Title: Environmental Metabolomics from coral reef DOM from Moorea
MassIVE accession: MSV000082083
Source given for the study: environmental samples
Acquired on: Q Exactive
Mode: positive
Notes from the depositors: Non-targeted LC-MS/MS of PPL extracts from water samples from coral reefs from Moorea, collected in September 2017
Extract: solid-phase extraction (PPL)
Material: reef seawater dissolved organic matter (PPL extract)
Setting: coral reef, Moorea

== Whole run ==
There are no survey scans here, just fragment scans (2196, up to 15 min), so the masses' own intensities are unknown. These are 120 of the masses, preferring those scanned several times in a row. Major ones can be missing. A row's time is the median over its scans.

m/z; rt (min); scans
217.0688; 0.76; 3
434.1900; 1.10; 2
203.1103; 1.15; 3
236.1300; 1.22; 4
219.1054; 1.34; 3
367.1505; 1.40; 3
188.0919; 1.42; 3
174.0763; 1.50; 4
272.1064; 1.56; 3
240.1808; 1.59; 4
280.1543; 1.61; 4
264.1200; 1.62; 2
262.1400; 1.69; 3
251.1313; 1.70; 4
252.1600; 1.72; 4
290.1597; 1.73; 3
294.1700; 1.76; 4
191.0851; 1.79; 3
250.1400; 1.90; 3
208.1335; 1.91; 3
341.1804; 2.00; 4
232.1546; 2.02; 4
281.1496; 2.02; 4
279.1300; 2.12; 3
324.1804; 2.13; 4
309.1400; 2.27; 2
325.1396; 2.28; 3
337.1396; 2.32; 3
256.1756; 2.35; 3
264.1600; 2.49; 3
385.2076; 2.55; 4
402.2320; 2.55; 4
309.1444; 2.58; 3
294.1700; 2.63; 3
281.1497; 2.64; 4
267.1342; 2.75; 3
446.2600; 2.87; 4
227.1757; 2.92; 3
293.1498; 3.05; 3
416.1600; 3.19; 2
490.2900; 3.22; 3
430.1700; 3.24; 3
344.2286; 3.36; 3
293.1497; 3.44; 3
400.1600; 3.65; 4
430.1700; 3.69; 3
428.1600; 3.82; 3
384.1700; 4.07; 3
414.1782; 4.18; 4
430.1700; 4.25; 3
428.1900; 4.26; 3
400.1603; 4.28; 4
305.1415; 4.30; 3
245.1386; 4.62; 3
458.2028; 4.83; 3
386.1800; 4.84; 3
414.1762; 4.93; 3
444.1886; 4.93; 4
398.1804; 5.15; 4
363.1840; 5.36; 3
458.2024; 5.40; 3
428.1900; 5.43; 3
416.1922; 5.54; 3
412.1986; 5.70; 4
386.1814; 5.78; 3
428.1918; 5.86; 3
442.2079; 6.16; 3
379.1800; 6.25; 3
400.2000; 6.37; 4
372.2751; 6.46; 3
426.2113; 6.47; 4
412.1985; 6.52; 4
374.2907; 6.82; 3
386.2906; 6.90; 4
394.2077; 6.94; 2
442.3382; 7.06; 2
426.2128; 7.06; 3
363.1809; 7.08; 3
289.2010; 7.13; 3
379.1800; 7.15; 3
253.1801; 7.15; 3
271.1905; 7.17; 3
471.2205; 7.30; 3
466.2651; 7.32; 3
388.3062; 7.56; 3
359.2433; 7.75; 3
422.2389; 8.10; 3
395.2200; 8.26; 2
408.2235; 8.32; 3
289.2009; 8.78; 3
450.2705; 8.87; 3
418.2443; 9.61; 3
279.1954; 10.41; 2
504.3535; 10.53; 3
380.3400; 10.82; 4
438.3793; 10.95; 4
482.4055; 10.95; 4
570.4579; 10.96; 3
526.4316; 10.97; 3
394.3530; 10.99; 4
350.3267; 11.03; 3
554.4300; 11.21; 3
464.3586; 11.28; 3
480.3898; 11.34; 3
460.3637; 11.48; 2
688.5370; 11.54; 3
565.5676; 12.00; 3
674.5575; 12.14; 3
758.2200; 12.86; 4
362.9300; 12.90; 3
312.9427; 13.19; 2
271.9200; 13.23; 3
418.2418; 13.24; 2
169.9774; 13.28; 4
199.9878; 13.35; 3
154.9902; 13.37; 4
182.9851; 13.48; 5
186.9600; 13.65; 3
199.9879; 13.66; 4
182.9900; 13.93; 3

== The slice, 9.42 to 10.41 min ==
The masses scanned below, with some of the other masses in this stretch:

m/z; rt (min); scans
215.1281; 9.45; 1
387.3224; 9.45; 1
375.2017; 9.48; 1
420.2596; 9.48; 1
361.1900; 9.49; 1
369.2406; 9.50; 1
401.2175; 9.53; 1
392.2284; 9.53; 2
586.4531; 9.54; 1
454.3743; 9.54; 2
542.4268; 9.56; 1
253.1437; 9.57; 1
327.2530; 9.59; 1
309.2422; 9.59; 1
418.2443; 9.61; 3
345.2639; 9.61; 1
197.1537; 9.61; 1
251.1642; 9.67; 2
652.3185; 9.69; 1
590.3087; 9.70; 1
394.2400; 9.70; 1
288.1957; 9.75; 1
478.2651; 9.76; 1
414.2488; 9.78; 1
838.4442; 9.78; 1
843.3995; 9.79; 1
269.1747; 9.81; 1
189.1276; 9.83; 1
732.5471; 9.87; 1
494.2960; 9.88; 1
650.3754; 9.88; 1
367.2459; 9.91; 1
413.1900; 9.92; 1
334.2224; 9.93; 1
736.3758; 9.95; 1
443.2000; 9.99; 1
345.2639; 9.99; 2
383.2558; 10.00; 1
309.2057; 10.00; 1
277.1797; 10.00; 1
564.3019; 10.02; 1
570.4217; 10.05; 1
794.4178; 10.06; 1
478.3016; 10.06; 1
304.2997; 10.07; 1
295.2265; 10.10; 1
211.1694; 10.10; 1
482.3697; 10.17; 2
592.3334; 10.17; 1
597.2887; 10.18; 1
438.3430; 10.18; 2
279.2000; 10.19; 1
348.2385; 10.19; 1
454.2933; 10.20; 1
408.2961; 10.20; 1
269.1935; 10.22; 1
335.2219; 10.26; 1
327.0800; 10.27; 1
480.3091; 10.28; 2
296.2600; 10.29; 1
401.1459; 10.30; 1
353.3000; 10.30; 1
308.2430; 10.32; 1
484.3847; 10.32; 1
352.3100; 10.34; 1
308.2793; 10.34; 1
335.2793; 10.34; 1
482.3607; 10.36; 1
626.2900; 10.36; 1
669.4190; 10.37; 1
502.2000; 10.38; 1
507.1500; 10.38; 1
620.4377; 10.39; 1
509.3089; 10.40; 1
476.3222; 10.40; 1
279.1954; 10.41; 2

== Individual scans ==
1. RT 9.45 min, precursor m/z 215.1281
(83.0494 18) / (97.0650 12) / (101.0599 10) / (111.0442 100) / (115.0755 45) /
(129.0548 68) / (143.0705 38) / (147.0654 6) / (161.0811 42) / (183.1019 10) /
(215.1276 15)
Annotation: The ion is C11H19O4+.
Peaks:
215.1276 precursor
183.1019 C10H15O3+ (CH4O lost)
161.0811 C7H13O4+ (C4H6 lost)
147.0654 C6H11O4+ (C5H8 lost)
143.0705 C7H11O3+ (C4H8O lost)
129.0548 C6H9O3+ (C5H10O lost)
115.0755 C6H11O2+
111.0442 C6H7O2+
101.0599 C5H9O2+
97.0650 C6H9O+
83.0494 C5H7O+

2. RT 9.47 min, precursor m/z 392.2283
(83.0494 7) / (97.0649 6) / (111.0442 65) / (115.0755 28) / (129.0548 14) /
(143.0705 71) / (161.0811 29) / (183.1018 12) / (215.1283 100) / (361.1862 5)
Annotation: Likely formula C18H30O8 ([M+NH4]+, ion C18H34NO8+).
Peaks:
361.1862 C17H29O8+ (CH5N lost)
215.1283 C11H19O4+
183.1018 C10H15O3+
161.0811 C7H13O4+
143.0705 C7H11O3+
129.0548 C6H9O3+
115.0755 C6H11O2+
111.0442 C6H7O2+
97.0649 C6H9O+
83.0494 C5H7O+
Chance of each structure for C18H30O8 [M+NH4]+:
COC(=O)CCCCC(=O)OCCCCOC(=O)CCCCC(=O)OC 0.27
not listed 0.73

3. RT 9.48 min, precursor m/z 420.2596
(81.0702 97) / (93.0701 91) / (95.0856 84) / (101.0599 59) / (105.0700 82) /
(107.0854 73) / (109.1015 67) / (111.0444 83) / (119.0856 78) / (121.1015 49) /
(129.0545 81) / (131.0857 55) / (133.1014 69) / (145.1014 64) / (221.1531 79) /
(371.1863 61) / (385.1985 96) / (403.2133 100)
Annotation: Likely formula C20H34O8 ([M+NH4]+, ion C20H38NO8+). A better scan would help confirm this.
Peaks:
221.1531 C14H21O2+
145.1014 C11H13+
133.1014 C10H13+
131.0857 C10H11+
129.0545 C6H9O3+
121.1015 C9H13+
119.0856 C9H11+
111.0444 C6H7O2+
109.1015 C8H13+
107.0854 C8H11+
105.0700 C8H9+
101.0599 C5H9O2+
95.0856 C7H11+
93.0701 C7H9+
81.0702 C6H9+

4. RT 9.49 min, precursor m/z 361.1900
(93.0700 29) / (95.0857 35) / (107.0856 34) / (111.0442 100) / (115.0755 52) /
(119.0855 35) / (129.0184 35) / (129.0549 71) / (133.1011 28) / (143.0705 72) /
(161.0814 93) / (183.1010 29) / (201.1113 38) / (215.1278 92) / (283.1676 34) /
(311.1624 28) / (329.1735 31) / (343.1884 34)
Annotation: Fragments with one fitting formula: 161.0814 C7H13O4+, 143.0705 C7H11O3+, 133.1011 C10H13+, 129.0549 C6H9O3+, 129.0184 C5H5O4+, 119.0855 C9H11+, 115.0755 C6H11O2+, 111.0442 C6H7O2+, 107.0856 C8H11+, 95.0857 C7H11+, 93.0700 C7H9+. Formula: undetermined. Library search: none.

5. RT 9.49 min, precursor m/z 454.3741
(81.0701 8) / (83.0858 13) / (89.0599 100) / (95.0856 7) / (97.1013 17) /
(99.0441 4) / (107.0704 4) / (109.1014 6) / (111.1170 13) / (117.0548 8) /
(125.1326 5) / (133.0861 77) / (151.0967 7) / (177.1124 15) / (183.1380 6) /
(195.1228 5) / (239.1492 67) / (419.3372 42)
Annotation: Tentatively CCCCCCCCCCCOCCOCCOCCOCCOCCOCCO or a related isomer (C23H48O7, [M+NH4]+).
Peaks:
419.3372 C23H47O6+ (H2O + NH3 lost)
239.1492 C10H23O6+
195.1228 C8H19O5+
183.1380 C11H19O2+
177.1124 C8H17O4+
151.0967 C6H15O4+
133.0861 C6H13O3+
125.1326 C9H17+
117.0548 C5H9O3+
111.1170 C8H15+
109.1014 C8H13+
97.1013 C7H13+
95.0856 C7H11+
89.0599 C4H9O2+
83.0858 C6H11+
81.0701 C6H9+

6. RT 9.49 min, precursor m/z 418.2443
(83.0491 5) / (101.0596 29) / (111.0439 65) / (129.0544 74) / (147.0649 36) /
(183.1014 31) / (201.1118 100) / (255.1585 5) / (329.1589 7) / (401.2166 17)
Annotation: The ion is C20H36NO8+.
Peaks:
401.2166 C20H33O8+ (NH3 lost)
329.1589 C16H25O7+ (C4H11NO lost)
255.1585 C14H23O4+
201.1118 C10H17O4+
183.1014 C10H15O3+
147.0649 C6H11O4+
129.0544 C6H9O3+
111.0439 C6H7O2+
101.0596 C5H9O2+
83.0491 C5H7O+

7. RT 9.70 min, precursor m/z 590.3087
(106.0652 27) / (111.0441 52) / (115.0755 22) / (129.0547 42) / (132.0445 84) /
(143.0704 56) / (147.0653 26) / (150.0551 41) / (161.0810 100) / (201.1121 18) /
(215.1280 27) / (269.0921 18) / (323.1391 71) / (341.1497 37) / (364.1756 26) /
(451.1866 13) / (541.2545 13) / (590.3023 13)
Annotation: Likely formula C30H40N2O9 ([M+NH4]+, ion C30H44N3O9+).
Peaks:
590.3023 precursor
541.2545 C29H37N2O8+
364.1756 C19H26NO6+
341.1497 C19H21N2O4+
323.1391 C19H19N2O3+
269.0921 C15H13N2O3+
215.1280 C11H19O4+
201.1121 C10H17O4+
161.0810 C7H13O4+
150.0551 C8H8NO2+
147.0653 C6H11O4+
143.0704 C7H11O3+
132.0445 C8H6NO+
129.0547 C6H9O3+
115.0755 C6H11O2+
111.0441 C6H7O2+
106.0652 C7H8N+

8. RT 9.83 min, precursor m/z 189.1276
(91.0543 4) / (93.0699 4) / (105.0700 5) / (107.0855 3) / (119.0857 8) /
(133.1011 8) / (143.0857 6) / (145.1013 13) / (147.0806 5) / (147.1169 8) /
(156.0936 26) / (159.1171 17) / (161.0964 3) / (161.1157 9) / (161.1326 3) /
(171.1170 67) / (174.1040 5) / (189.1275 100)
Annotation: The ion is C13H17O+.
Peaks:
189.1275 precursor
171.1170 C13H15+ (H2O lost)
161.0964 C11H13O+ (C2H4 lost)
159.1171 C12H15+ (CH2O lost)
156.0936 C12H12+•
147.1169 C11H15+ (C2H2O lost)
147.0806 C10H11O+ (C3H6 lost)
145.1013 C11H13+ (C2H4O lost)
143.0857 C11H11+ (C2H6O lost)
133.1011 C10H13+ (C3H4O lost)
119.0857 C9H11+ (C4H6O lost)
107.0855 C8H11+ (C5H6O lost)
105.0700 C8H9+ (C5H8O lost)
93.0699 C7H9+ (C6H8O lost)
91.0543 C7H7+ (C6H10O lost)

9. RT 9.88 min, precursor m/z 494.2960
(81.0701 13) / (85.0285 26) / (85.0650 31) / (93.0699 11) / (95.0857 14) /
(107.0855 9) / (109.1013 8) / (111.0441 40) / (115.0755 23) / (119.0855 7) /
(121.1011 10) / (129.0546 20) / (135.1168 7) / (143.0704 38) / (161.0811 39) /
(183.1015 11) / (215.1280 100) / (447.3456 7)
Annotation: Likely formula C23H40O10 ([M+NH4]+, ion C23H44NO10+).
Peaks:
215.1280 C11H19O4+
183.1015 C10H15O3+
161.0811 C7H13O4+
143.0704 C7H11O3+
135.1168 C10H15+
129.0546 C6H9O3+
121.1011 C9H13+
119.0855 C9H11+
115.0755 C6H11O2+
111.0441 C6H7O2+
109.1013 C8H13+
107.0855 C8H11+
95.0857 C7H11+
93.0699 C7H9+
85.0650 C5H9O+
85.0285 C4H5O2+
81.0701 C6H9+

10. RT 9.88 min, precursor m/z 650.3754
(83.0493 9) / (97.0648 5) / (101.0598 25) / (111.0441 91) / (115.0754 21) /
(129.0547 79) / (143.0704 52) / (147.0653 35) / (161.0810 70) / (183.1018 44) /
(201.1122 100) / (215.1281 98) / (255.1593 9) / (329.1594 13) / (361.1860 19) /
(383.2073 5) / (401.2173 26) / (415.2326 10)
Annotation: Likely formula C31H52O13 ([M+NH4]+, ion C31H56NO13+).
Peaks:
415.2326 C21H35O8+
401.2173 C20H33O8+
383.2073 C20H31O7+
361.1860 C17H29O8+
329.1594 C16H25O7+
255.1593 C14H23O4+
215.1281 C11H19O4+
201.1122 C10H17O4+
183.1018 C10H15O3+
161.0810 C7H13O4+
147.0653 C6H11O4+
143.0704 C7H11O3+
129.0547 C6H9O3+
115.0754 C6H11O2+
111.0441 C6H7O2+
101.0598 C5H9O2+
97.0648 C6H9O+
83.0493 C5H7O+

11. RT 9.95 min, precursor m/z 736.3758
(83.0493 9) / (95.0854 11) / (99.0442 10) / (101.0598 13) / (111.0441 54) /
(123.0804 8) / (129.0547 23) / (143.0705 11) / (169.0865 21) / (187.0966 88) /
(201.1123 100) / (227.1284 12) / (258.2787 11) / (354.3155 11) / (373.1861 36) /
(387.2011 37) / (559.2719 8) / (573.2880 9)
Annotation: Likely formula C34H54O16 ([M+NH4]+, ion C34H58NO16+).
Peaks:
387.2011 C19H31O8+
373.1861 C18H29O8+
354.3155 C25H40N+
258.2787 C16H36NO+
227.1284 C12H19O4+
201.1123 C10H17O4+
187.0966 C9H15O4+
169.0865 C9H13O3+
143.0705 C7H11O3+
129.0547 C6H9O3+
123.0804 C8H11O+
111.0441 C6H7O2+
101.0598 C5H9O2+
99.0442 C5H7O2+
95.0854 C7H11+
83.0493 C5H7O+

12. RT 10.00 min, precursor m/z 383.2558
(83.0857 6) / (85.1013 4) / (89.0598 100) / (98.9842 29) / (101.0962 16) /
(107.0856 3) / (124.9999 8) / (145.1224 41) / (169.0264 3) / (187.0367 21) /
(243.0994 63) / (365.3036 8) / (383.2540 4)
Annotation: Likely formula C18H39O6P ([M+H]+, ion C18H40O6P+).
Peaks:
383.2540 precursor
243.0994 C8H20O6P+
187.0367 C4H12O6P+
145.1224 C8H17O2+
124.9999 C2H6O4P+
101.0962 C6H13O+
98.9842 H4O4P+
89.0598 C4H9O2+
85.1013 C6H13+
83.0857 C6H11+

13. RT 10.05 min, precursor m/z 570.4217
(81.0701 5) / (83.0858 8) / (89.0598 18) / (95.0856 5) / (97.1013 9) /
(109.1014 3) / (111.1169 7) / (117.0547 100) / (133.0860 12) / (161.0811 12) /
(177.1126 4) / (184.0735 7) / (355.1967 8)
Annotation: Likely formula C28H56O10 ([M+NH4]+, ion C28H60NO10+).
Peaks:
355.1967 C15H31O9+
161.0811 C7H13O4+
133.0860 C6H13O3+
117.0547 C5H9O3+
111.1169 C8H15+
97.1013 C7H13+
95.0856 C7H11+
89.0598 C4H9O2+
83.0858 C6H11+
81.0701 C6H9+

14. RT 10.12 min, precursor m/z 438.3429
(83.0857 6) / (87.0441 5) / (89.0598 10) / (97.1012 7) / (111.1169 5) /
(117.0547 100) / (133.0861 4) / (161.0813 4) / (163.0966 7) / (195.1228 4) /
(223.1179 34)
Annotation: Likely formula C22H44O7 ([M+NH4]+, ion C22H48NO7+).
Peaks:
223.1179 C9H19O6+
163.0966 C7H15O4+
117.0547 C5H9O3+
111.1169 C8H15+
97.1012 C7H13+
89.0598 C4H9O2+
87.0441 C4H7O2+
83.0857 C6H11+

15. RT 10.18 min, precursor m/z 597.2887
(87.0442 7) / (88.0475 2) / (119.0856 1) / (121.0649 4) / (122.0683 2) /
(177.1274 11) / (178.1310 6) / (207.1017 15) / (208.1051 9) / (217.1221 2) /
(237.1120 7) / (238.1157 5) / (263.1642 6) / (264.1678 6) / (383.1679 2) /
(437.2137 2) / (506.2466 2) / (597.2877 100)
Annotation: Likely formula C28H46O12 ([M+Na]+, ion C28H46NaO12+). This ion alone may not settle the call.
Peaks:
597.2877 precursor
437.2137 C21H34NaO8+
383.1679 C17H28NaO8+
263.1642 C16H23O3+
237.1120 C13H17O4+
217.1221 C14H17O2+
207.1017 C12H15O3+
177.1274 C12H17O+
121.0649 C8H9O+
119.0856 C9H11+
87.0442 C4H7O2+

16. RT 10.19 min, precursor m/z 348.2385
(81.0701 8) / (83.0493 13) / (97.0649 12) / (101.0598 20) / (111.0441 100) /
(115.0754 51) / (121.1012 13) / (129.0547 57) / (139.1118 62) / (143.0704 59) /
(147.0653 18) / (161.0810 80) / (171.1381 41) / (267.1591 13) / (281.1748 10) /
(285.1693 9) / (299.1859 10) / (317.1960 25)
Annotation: The ion is C17H34NO6+.
Peaks:
317.1960 C16H29O6+ (CH5N lost)
299.1859 C16H27O5+
285.1693 C15H25O5+
281.1748 C16H25O4+
267.1591 C15H23O4+
171.1381 C10H19O2+
161.0810 C7H13O4+
147.0653 C6H11O4+
143.0704 C7H11O3+
139.1118 C9H15O+
129.0547 C6H9O3+
121.1012 C9H13+
115.0754 C6H11O2+
111.0441 C6H7O2+
101.0598 C5H9O2+
97.0649 C6H9O+
83.0493 C5H7O+
81.0701 C6H9+

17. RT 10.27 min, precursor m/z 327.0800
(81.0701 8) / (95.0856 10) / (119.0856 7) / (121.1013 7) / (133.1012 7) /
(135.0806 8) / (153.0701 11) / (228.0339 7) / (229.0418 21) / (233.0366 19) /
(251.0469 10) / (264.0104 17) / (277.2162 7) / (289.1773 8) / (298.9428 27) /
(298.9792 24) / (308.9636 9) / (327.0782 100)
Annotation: Fragments with one fitting formula: 135.0806 C9H11O+, 121.1013 C9H13+, 119.0856 C9H11+, 95.0856 C7H11+, 81.0701 C6H9+. Formula: undetermined. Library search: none.

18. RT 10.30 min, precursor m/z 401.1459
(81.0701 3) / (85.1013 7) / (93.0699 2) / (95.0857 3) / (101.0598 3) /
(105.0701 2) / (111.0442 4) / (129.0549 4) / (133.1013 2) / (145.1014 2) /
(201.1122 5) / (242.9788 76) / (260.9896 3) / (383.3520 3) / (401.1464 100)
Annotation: Fragments with one fitting formula: 129.0549 C6H9O3+, 111.0442 C6H7O2+, 85.1013 C6H13+. Formula: undetermined. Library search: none.

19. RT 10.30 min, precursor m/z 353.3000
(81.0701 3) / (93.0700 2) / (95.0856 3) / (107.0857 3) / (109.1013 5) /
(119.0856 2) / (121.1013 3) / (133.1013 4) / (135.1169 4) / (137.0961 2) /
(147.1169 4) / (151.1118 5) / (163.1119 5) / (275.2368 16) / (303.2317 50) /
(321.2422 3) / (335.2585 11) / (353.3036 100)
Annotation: Fragments with one fitting formula: 151.1118 C10H15O+, 147.1169 C11H15+, 135.1169 C10H15+, 133.1013 C10H13+, 121.1013 C9H13+, 109.1013 C8H13+, 107.0857 C8H11+, 95.0856 C7H11+, 81.0701 C6H9+. Formula: undetermined. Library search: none.

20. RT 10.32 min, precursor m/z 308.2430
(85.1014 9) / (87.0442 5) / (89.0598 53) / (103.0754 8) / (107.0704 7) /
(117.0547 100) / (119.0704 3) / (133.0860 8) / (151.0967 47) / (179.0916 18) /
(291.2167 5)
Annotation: Likely formula C15H30O5 ([M+NH4]+, ion C15H34NO5+).
Peaks:
291.2167 C15H31O5+ (NH3 lost)
179.0916 C7H15O5+
151.0967 C6H15O4+
133.0860 C6H13O3+
117.0547 C5H9O3+
107.0704 C4H11O3+
103.0754 C5H11O2+
89.0598 C4H9O2+
87.0442 C4H7O2+
85.1014 C6H13+
Chance of each structure for C15H30O5 [M+NH4]+:
methyl 2-[2-(2-octoxyethoxy)ethoxy]acetate, CCCCCCCCOCCOCCOCC(=O)OC 0.08
CCCCCCCCOCCOCCOCCOC=O (in silico) 0.05
not listed 0.87

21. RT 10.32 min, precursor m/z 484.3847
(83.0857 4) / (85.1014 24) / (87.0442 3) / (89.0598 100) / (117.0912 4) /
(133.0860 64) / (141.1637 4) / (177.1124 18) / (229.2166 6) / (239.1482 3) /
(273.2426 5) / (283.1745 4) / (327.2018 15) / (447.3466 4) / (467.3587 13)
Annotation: Tentatively CCCCCCCCCCOCCOCCOCCOCCOCCOCCOCCO or a related isomer (C24H50O8, [M+NH4]+).
Peaks:
467.3587 C24H51O8+ (NH3 lost)
327.2018 C14H31O8+
229.2166 C14H29O2+
177.1124 C8H17O4+
133.0860 C6H13O3+
117.0912 C6H13O2+
89.0598 C4H9O2+
85.1014 C6H13+

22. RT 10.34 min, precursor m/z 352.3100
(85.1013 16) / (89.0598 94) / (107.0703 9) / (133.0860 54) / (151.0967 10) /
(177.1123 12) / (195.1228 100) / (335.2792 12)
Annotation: Fragments with one fitting formula: 151.0967 C6H15O4+, 133.0860 C6H13O3+, 107.0703 C4H11O3+, 89.0598 C4H9O2+, 85.1013 C6H13+. Formula: undetermined. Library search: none.

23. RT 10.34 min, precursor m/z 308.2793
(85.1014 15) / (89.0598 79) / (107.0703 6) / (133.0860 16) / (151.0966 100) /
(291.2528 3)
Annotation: Tentatively 2-[2-(2-decoxyethoxy)ethoxy]ethanol, CCCCCCCCCCOCCOCCOCCO or a related isomer (C16H34O4, [M+NH4]+).
Peaks:
151.0966 C6H15O4+
107.0703 C4H11O3+
85.1014 C6H13+

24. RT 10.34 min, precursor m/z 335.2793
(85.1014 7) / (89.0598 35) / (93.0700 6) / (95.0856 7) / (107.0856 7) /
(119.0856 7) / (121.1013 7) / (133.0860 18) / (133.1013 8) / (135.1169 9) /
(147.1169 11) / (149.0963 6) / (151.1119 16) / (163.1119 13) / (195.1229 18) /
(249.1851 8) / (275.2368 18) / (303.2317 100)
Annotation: Likely formula C18H38O5 ([M+H]+, ion C18H39O5+).

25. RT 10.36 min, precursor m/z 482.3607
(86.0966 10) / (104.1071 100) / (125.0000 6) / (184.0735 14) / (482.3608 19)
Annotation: Likely the lipid LPC O-16:0 (C24H52NO6P, [M+H]+).
Peaks:
482.3608 precursor
184.0735 C5H15NO4P+
125.0000 C2H6O4P+
104.1071 C5H14NO+
86.0966 C5H12N+

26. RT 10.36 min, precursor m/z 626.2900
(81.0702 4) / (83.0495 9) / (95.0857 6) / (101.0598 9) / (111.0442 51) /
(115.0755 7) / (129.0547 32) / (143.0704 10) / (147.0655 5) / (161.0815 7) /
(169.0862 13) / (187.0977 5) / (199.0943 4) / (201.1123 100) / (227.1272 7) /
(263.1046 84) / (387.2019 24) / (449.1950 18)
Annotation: Fragments with one fitting formula: 169.0862 C9H13O3+, 147.0655 C6H11O4+, 143.0704 C7H11O3+, 129.0547 C6H9O3+, 115.0755 C6H11O2+, 111.0442 C6H7O2+, 101.0598 C5H9O2+, 95.0857 C7H11+, 83.0495 C5H7O+. Formula: undetermined. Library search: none.

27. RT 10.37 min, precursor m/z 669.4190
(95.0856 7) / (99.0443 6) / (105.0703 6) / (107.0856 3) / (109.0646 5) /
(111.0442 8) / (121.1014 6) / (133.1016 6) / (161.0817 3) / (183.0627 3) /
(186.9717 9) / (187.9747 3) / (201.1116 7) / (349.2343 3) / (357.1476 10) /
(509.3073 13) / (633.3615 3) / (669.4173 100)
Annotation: Likely formula C34H62O11 ([M+Na]+, ion C34H62NaO11+). This ion alone may not settle the call.
Peaks:
669.4173 precursor
349.2343 C19H34NaO4+
201.1116 C10H17O4+
183.0627 C7H12NaO4+
161.0817 C7H13O4+
133.1016 C10H13+
121.1014 C9H13+
111.0442 C6H7O2+
109.0646 C7H9O+
107.0856 C8H11+
105.0703 C8H9+
99.0443 C5H7O2+
95.0856 C7H11+

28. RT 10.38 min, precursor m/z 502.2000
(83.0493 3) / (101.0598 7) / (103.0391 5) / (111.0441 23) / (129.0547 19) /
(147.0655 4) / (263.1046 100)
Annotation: Fragments with one fitting formula: 129.0547 C6H9O3+, 111.0441 C6H7O2+, 101.0598 C5H9O2+. Formula: undetermined. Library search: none.

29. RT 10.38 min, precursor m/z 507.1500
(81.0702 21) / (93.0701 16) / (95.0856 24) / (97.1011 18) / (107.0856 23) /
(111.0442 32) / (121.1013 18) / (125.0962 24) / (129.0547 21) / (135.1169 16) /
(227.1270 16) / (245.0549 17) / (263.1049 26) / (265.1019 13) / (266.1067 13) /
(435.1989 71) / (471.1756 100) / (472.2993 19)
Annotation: Fragments with one fitting formula: 135.1169 C10H15+, 129.0547 C6H9O3+, 125.0962 C8H13O+, 121.1013 C9H13+, 111.0442 C6H7O2+, 107.0856 C8H11+, 97.1011 C7H13+, 95.0856 C7H11+, 93.0701 C7H9+, 81.0702 C6H9+. Formula: undetermined. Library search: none.

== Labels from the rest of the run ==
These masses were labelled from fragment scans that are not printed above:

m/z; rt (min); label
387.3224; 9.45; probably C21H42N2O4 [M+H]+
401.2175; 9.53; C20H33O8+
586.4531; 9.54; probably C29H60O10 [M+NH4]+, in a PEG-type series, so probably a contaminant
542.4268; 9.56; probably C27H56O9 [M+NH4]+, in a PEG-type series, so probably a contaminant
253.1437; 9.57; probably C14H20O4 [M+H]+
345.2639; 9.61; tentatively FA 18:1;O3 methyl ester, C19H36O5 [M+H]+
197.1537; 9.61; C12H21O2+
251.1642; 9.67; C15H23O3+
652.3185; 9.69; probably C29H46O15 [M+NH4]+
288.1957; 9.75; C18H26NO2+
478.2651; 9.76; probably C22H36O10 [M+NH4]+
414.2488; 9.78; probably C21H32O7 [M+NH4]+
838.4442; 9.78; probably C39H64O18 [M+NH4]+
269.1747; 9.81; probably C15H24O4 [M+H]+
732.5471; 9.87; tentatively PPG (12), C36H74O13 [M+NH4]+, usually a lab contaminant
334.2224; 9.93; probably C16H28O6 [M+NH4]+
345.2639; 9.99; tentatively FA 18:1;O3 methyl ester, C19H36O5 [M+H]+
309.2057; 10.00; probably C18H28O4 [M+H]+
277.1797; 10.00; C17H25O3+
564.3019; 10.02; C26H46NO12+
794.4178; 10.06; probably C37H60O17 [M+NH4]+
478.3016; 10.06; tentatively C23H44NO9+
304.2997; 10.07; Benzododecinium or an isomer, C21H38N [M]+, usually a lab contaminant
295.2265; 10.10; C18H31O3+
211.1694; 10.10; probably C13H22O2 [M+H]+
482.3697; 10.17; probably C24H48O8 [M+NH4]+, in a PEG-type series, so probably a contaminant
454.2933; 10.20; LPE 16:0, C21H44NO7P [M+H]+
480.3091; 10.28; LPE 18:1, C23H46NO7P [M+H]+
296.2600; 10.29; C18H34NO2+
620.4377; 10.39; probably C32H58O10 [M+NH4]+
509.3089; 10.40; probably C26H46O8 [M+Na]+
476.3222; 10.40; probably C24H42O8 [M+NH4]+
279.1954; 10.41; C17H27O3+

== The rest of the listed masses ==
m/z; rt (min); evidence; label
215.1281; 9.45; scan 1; C11H19O4+
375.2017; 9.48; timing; probably [M+H]+ of the molecule that gives 392.2284 (C18H30O8)
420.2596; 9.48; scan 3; probably C20H34O8 [M+NH4]+
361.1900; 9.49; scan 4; unknown
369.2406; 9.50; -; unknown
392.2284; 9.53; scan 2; probably C18H30O8 [M+NH4]+
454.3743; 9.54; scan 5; tentatively CCCCCCCCCCCOCCOCCOCCOCCOCCOCCO or an isomer, C23H48O7 [M+NH4]+, usually a lab contaminant
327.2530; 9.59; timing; probably [M+H-H2O]+ of the molecule that gives 345.2639 (tentatively FA 18:1;O3 methyl ester)
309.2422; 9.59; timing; probably [M+H-2H2O]+ of the molecule that gives 345.2639 (tentatively FA 18:1;O3 methyl ester)
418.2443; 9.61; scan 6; C20H36NO8+
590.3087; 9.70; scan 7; probably C30H40N2O9 [M+NH4]+
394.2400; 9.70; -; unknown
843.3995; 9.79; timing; probably [M+Na]+ of the molecule that gives 838.4442 (C39H64O18)
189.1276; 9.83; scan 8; C13H17O+
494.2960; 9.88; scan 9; probably C23H40O10 [M+NH4]+
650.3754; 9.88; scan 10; probably C31H52O13 [M+NH4]+
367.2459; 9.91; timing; probably [M+Na]+ of the molecule that gives 345.2639 (tentatively FA 18:1;O3 methyl ester)
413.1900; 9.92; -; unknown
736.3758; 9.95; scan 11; probably C34H54O16 [M+NH4]+
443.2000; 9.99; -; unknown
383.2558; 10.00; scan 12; probably C18H39O6P [M+H]+
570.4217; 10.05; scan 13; probably C28H56O10 [M+NH4]+, in a PEG-type series, so probably a contaminant
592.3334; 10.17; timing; probably [M+NH4]+ of the molecule that gives 597.2887 (C28H46O12)
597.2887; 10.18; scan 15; probably C28H46O12 [M+Na]+
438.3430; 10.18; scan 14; probably C22H44O7 [M+NH4]+, in a PEG-type series, so probably a contaminant
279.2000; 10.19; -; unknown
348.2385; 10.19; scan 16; C17H34NO6+
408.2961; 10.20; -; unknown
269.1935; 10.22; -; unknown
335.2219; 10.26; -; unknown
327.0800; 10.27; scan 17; unknown
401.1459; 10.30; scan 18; unknown
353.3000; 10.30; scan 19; unknown
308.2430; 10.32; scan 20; probably C15H30O5 [M+NH4]+
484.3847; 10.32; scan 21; tentatively CCCCCCCCCCOCCOCCOCCOCCOCCOCCOCCO or an isomer, C24H50O8 [M+NH4]+, usually a lab contaminant
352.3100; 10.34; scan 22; unknown
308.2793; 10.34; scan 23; tentatively 2-[2-(2-decoxyethoxy)ethoxy]ethanol or an isomer, C16H34O4 [M+NH4]+, usually a lab contaminant
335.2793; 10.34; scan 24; probably C18H38O5 [M+H]+
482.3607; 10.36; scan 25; likely LPC O-16:0, C24H52NO6P [M+H]+
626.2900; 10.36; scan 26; unknown
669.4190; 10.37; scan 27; probably C34H62O11 [M+Na]+
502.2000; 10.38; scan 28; unknown
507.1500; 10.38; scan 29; unknown

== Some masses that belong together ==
- At 9.53 min, 2 masses probably come from one molecule, C18H30O8: 392.2284 [M+NH4]+ and 375.2017 [M+H]+.
- At 9.61 min, 3 masses probably come from one molecule, tentatively FA 18:1;O3 methyl ester (C19H36O5): 345.2639 [M+H]+, 327.2530 [M+H-H2O]+ and 309.2422 [M+H-2H2O]+.
- At 9.78 min, 2 masses probably come from one molecule, C39H64O18: 838.4442 [M+NH4]+ and 843.3995 [M+Na]+.
- At 9.99 min, 2 masses probably come from one molecule, tentatively FA 18:1;O3 methyl ester (C19H36O5): 345.2639 [M+H]+ and 367.2459 [M+Na]+.
- At 10.18 min, 2 masses probably come from one molecule, C28H46O12: 597.2887 [M+Na]+ and 592.3334 [M+NH4]+.